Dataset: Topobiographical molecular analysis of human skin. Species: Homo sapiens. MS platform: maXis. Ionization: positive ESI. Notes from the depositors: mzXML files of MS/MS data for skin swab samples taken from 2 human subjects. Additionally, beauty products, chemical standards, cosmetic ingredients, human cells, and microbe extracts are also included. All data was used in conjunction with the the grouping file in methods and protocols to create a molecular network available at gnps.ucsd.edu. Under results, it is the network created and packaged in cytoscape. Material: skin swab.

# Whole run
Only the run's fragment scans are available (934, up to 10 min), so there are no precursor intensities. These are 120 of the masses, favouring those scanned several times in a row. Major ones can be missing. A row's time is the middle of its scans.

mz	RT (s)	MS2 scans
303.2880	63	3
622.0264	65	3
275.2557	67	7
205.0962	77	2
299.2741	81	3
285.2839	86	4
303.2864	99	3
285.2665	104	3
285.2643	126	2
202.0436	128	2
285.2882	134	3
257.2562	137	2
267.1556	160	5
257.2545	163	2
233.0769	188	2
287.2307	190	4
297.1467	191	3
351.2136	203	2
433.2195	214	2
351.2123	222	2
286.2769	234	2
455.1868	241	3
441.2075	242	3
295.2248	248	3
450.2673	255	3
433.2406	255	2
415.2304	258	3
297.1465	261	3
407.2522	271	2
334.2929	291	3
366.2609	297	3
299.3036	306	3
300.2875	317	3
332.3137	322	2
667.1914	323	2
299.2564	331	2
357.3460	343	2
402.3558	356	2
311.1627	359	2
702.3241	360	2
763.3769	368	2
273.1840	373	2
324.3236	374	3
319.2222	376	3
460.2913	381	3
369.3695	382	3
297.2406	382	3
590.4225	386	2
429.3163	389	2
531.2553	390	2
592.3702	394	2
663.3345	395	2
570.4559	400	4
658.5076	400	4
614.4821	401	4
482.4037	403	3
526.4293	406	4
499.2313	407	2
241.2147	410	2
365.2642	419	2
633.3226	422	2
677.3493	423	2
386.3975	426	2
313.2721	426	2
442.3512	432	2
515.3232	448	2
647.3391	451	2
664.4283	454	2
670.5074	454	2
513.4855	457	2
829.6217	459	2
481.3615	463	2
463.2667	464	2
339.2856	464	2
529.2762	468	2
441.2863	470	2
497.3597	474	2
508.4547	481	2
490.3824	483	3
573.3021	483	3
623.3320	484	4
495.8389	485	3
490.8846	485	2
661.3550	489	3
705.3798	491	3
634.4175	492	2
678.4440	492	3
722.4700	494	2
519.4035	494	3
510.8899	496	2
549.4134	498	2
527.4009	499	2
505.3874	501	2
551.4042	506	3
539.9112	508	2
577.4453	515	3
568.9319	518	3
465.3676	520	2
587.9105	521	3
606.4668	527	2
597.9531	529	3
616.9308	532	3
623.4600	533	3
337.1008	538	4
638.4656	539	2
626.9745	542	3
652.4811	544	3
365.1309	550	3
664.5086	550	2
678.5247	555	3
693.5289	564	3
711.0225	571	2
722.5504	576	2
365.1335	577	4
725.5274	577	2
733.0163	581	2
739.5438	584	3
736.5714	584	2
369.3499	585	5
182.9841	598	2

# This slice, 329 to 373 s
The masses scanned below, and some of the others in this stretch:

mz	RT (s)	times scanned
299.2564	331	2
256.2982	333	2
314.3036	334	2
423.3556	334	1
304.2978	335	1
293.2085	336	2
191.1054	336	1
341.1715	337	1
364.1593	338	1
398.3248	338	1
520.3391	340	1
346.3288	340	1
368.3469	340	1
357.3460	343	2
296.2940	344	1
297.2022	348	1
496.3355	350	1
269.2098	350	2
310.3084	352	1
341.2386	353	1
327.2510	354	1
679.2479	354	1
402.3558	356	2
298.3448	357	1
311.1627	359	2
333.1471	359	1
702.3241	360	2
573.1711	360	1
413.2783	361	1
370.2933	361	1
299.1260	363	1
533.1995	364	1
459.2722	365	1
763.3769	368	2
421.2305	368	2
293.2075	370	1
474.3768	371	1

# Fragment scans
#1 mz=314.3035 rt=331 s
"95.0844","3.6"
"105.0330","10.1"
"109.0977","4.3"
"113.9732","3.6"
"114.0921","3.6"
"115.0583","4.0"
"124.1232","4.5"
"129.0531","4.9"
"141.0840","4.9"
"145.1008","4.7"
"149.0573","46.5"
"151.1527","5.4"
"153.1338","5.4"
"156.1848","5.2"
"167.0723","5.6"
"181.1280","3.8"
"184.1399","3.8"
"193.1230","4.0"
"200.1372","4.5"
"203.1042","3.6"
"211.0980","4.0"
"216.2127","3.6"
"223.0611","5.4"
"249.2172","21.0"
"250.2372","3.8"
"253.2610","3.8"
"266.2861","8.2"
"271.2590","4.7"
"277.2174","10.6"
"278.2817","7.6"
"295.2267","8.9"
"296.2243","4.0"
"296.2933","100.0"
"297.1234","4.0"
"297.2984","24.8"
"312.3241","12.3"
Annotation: Ion formula probably C19H40NO2+. Some main peaks are unassigned, so the spectrum may be mixed.

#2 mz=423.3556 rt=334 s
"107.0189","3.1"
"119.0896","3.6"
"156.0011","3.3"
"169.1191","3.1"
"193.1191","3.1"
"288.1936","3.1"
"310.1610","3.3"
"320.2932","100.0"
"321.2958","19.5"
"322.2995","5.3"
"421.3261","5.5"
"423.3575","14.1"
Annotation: Ion formula probably C25H47N2O3+. A better scan would help confirm this.
Assigned peaks:
423.3575 C25H47N2O3+ precursor
320.2932 C21H38NO+
Ranked candidates for C25H48N2O4 [M+H-H2O]+:
CCCCCCC(O)CC=CCCCCCCCC(=O)NCCC[N+](C)(C)CC(=O)[O-]: 24%
none of these: 76%

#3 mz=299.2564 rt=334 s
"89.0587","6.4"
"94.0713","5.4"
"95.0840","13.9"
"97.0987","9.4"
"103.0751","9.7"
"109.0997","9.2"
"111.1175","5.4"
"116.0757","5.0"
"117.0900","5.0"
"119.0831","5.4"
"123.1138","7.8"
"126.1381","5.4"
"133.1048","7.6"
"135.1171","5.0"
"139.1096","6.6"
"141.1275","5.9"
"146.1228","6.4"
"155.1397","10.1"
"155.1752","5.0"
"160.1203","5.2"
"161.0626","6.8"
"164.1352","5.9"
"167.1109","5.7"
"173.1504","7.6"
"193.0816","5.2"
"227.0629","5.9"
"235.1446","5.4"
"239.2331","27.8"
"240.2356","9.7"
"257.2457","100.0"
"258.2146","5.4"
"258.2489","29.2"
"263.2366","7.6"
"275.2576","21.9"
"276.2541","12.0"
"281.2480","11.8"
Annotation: Ion formula probably C18H35O3+.
Assigned peaks:
281.2480 C18H33O2+ loss of H2O
263.2366 C18H31O+ loss of 2 H2O
257.2457 C16H33O2+ loss of C2H2O
239.2331 C16H31O+ loss of C2H4O2
141.1275 C9H17O+
139.1096 C9H15O+
135.1171 C10H15+
119.0831 C9H11+
117.0900 C6H13O2+
111.1175 C8H15+
109.0997 C8H13+
103.0751 C5H11O2+
95.0840 C7H11+
Ranked candidates for C18H34O3 [M+H]+:
FA 18:1+1O, CCCCCCCCC1OC1CCCCCCCC(=O)O: 24%
10-Oxooctadecanoic acid, CCCCCCCCC(=O)CCCCCCCCC(=O)O: 3%
none of these: 73%

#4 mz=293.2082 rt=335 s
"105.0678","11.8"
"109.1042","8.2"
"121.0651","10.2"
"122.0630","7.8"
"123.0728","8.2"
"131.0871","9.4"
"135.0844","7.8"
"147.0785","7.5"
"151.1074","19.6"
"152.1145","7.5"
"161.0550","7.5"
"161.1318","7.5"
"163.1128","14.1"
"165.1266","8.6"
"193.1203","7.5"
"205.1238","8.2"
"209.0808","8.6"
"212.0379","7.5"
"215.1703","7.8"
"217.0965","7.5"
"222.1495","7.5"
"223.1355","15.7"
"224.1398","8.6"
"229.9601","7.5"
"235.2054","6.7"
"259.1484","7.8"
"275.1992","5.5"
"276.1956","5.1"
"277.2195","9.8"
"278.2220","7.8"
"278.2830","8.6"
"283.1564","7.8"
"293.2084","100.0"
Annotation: Ion formula C18H29O3+; adduct and structure open. A better scan would help confirm this.

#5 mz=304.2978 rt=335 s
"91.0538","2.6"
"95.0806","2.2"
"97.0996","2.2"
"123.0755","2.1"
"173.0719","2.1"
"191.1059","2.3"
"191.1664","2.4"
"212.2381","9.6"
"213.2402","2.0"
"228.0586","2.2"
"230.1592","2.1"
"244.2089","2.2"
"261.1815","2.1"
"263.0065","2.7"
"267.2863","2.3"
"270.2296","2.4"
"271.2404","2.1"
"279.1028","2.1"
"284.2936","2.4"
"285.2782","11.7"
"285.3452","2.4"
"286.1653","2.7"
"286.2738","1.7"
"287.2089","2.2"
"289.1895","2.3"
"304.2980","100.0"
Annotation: Ion formula C21H38N+; adduct and structure open. A better scan would help confirm this.

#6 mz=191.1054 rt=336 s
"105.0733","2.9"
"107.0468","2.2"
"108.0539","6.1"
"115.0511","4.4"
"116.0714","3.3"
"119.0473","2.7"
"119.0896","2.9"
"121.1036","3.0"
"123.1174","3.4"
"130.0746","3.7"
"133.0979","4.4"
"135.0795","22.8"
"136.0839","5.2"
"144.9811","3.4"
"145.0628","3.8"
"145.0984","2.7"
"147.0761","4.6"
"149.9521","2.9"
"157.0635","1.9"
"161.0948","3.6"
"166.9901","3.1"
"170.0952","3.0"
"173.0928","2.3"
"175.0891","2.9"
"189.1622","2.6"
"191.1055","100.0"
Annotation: Ion formula probably C12H15O2+. Possibly formed in the source.

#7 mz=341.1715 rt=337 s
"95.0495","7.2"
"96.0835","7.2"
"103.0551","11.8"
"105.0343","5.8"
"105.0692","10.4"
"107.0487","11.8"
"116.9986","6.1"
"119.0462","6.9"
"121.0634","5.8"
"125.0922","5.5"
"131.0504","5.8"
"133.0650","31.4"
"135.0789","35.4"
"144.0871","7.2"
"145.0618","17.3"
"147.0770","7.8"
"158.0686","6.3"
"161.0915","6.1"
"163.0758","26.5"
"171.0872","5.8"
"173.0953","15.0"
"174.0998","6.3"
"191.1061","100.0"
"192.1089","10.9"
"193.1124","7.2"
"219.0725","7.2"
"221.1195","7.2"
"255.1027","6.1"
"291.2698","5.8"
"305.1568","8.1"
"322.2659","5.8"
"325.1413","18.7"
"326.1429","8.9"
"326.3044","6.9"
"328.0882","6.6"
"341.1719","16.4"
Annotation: Tentatively Bisphenol A diglycidyl ether, CC(C)(c1ccc(OCC2CO2)cc1)c1ccc(OCC2CO2)cc1 (C21H24O4, [M+H]+). Likely class: Benzene and substituted derivatives.
Assigned peaks:
341.1719 C21H25O4+ precursor
325.1413 C20H21O4+ loss of CH4
255.1027 C16H15O3+ loss of C5H10O
191.1061 C12H15O2+
173.0953 C12H13O+
163.0758 C10H11O2+
135.0789 C9H11O+
133.0650 C9H9O+
121.0634 C8H9O+
107.0487 C7H7O+
105.0692 C8H9+
105.0343 C7H5O+
103.0551 C8H7+
95.0495 C6H7O+
Ranked candidates for C21H24O4 [M+H]+:
Bisphenol A diglycidyl ether, CC(C)(c1ccc(OCC2CO2)cc1)c1ccc(OCC2CO2)cc1: 56%
none of these: 44%

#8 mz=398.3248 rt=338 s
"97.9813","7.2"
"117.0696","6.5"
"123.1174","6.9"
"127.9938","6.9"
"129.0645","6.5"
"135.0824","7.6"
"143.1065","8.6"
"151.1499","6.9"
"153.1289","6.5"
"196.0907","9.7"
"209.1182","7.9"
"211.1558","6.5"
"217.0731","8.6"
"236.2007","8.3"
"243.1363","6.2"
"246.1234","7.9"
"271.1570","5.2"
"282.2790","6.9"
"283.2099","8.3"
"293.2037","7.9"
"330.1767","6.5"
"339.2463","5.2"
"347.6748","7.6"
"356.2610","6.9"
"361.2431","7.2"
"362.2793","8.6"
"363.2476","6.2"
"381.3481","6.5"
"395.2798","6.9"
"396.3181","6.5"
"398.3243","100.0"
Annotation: Ion formula probably C23H44NO4+. A better scan would help confirm this.

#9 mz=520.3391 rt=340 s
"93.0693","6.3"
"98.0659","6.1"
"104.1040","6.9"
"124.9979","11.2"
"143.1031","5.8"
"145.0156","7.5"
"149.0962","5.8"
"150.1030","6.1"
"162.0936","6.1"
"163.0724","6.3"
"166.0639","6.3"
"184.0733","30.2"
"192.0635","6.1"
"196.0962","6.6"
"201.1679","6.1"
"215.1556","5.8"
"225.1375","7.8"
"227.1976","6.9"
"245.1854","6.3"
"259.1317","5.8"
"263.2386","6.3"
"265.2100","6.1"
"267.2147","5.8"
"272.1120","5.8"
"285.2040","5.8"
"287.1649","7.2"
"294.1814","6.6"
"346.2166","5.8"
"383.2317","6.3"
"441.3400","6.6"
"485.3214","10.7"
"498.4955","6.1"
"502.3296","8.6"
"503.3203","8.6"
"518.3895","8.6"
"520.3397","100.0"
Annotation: Ion formula probably C26H51NO7P+.
Assigned peaks:
520.3397 C26H51NO7P+ precursor
502.3296 C26H49NO6P+ loss of H2O
294.1814 C13H29NO4P+
285.2040 C16H29O4+
263.2386 C18H31O+
227.1976 C14H27O2+
196.0962 C10H14NO3+
192.0635 C10H10NO3+
166.0639 C12H8N+
149.0962 C10H13O+
124.9979 C2H6O4P+
93.0693 C7H9+

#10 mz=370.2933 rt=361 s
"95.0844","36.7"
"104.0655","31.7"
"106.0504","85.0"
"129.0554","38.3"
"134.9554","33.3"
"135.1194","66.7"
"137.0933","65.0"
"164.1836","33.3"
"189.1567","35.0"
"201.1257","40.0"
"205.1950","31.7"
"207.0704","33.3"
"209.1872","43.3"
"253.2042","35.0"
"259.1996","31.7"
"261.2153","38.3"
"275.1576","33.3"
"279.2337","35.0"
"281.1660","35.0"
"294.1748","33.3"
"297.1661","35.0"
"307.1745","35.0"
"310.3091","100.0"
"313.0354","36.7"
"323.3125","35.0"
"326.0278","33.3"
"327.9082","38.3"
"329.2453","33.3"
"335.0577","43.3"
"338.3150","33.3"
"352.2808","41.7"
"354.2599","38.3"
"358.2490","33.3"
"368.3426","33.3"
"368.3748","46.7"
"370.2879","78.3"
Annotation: Ion formula probably C21H40NO4+. A better scan would help confirm this.

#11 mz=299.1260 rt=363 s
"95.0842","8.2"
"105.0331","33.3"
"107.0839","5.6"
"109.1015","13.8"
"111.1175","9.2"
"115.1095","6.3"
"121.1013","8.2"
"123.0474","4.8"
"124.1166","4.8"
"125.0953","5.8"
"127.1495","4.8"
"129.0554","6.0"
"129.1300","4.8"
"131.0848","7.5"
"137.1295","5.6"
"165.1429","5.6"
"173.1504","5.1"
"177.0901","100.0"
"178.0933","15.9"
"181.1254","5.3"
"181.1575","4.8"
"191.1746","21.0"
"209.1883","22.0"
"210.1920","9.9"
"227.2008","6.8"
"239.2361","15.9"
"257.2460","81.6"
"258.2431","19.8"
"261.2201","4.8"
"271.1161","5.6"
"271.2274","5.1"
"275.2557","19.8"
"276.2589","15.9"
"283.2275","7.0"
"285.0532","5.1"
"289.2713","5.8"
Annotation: Ion formula probably C18H19O4+. A better scan would help confirm this. Some main peaks are unassigned, so the spectrum may be mixed.

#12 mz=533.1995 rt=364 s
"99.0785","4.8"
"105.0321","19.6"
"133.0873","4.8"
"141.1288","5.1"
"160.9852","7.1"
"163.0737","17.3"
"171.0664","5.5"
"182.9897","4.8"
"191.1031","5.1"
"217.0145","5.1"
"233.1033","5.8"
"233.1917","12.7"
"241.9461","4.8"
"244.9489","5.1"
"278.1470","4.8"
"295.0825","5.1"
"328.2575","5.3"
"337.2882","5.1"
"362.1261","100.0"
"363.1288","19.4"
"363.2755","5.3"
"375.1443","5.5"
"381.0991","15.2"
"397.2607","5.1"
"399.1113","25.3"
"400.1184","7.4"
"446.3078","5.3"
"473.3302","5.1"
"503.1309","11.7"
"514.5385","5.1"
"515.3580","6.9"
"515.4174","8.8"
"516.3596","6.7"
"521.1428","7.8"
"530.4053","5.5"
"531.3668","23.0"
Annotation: Tentatively C#CCN(Cc1cc2c(=O)[nH]c(C)nc2cc1C)c1ccc(C(=O)NC(CCc2nn[nH]n2)C(=O)O)c(F)c1 (C26H25FN8O4, [M+H]+). A better scan would help confirm this.
Assigned peaks:
105.0321 C7H5O+
Ranked candidates for C26H25FN8O4 [M+H]+:
C#CCN(Cc1cc2c(=O)[nH]c(C)nc2cc1C)c1ccc(C(=O)NC(CCc2nn[nH]n2)C(=O)O)c(F)c1: 64%
none of these: 36%

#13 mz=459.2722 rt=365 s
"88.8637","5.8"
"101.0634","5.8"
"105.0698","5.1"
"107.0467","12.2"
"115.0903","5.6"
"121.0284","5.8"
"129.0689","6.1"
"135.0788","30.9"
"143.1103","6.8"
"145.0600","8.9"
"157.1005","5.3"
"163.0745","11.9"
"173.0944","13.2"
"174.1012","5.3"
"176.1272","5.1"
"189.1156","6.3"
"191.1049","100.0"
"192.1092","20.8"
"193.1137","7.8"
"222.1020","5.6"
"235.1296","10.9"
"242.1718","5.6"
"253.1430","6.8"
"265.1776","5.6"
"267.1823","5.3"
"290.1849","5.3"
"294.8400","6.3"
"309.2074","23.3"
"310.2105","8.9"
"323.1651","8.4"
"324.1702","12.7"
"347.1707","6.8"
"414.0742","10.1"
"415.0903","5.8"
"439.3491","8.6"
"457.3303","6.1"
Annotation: Ion formula probably C27H39O6+.
Assigned peaks:
309.2074 C18H29O4+
265.1776 C16H25O3+
253.1430 C14H21O4+
235.1296 C14H19O3+
191.1049 C12H15O2+
173.0944 C12H13O+
163.0745 C10H11O2+
157.1005 C12H13+
135.0788 C9H11O+
129.0689 C10H9+
121.0284 C7H5O2+
107.0467 C7H7O+
105.0698 C8H9+
Ranked candidates for C27H38O6 [M+H]+:
CCCCOCCOCC(O)COc1ccc(C(C)(C)c2ccc(OCC3CO3)cc2)cc1: 38%
none of these: 62%

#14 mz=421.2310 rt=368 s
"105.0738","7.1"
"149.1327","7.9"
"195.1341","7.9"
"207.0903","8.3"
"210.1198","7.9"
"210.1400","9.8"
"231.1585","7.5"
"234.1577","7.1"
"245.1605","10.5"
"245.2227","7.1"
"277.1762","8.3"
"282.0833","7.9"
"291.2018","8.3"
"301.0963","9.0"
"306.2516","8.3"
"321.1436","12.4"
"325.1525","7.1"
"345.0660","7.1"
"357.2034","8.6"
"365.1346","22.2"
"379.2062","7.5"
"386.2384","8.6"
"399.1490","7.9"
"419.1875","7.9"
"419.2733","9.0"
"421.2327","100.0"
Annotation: Ion formula probably C18H39NaO7P+. A better scan would help confirm this.
Assigned peaks:
421.2327 C18H39NaO7P+ precursor
357.2034 C15H34O7P+ loss of C3H5Na
321.1436 C12H27NaO6P+
231.1585 C12H23O4+
195.1341 C10H20NaO2+
149.1327 C11H17+

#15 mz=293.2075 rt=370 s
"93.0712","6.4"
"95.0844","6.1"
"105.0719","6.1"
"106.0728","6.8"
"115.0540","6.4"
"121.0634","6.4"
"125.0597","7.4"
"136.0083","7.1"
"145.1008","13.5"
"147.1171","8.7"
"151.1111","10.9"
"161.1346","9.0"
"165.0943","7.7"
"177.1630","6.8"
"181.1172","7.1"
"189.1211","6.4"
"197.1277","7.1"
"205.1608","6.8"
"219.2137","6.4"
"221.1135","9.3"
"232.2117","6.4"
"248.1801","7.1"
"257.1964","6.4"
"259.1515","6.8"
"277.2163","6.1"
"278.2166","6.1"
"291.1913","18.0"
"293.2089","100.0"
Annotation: Ion formula probably C18H29O3+. A better scan would help confirm this.

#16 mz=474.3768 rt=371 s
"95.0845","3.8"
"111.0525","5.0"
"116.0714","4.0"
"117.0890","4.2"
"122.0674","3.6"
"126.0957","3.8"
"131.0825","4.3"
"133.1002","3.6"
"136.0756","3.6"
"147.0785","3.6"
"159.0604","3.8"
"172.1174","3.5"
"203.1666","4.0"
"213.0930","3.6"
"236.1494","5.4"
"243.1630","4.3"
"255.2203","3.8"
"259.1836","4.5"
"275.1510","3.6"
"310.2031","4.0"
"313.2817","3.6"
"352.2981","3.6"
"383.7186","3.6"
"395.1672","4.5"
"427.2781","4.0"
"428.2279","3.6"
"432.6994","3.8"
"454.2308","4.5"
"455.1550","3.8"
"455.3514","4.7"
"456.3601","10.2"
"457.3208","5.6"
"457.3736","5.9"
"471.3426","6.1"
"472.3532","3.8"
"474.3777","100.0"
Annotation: Ion formula probably C26H52NO6+. A better scan would help confirm this.

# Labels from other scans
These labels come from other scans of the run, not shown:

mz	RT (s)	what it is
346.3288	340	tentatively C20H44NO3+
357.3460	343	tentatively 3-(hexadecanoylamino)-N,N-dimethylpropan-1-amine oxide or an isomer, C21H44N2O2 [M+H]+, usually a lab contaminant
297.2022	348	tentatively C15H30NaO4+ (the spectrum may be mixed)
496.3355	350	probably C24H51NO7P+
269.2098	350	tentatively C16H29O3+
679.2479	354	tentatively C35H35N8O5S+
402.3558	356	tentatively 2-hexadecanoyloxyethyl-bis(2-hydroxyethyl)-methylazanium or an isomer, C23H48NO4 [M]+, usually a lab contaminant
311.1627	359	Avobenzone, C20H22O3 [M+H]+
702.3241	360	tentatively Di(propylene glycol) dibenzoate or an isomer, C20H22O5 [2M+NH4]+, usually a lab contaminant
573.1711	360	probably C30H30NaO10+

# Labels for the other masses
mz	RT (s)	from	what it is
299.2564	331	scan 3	tentatively C18H35O3+
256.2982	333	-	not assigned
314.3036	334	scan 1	tentatively C19H40NO2+ (the spectrum may be mixed)
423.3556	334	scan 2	tentatively C25H47N2O3+
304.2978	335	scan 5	probably C21H38N+
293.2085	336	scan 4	probably C18H29O3+
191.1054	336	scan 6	tentatively C12H15O2+
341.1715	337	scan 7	tentatively Bisphenol A diglycidyl ether, C21H24O4 [M+H]+, usually a lab contaminant
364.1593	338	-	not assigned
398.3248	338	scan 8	tentatively C23H44NO4+
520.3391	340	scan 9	tentatively C26H51NO7P+
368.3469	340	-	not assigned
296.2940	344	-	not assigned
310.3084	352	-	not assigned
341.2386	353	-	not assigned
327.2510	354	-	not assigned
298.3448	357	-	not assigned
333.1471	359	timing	probably [M+Na]+ of the molecule that gives 311.1627 (Avobenzone)
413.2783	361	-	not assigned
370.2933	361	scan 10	tentatively C21H40NO4+
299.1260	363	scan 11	tentatively C18H19O4+ (the spectrum may be mixed)
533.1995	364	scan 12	tentatively C#CCN(Cc1cc2c(=O)[nH]c(C)nc2cc1C)c1ccc(C(=O)NC(CCc2nn[nH]n2)C(=O)O)c(F)c1, C26H25FN8O4 [M+H]+
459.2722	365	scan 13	tentatively C27H39O6+
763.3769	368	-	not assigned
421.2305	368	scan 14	tentatively C18H39NaO7P+
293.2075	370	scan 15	tentatively C18H29O3+
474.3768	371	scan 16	tentatively C26H52NO6+

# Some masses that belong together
- At 359 s, 2 masses probably come from one molecule, Avobenzone (C20H22O3): 311.1627 [M+H]+ and 333.1471 [M+Na]+.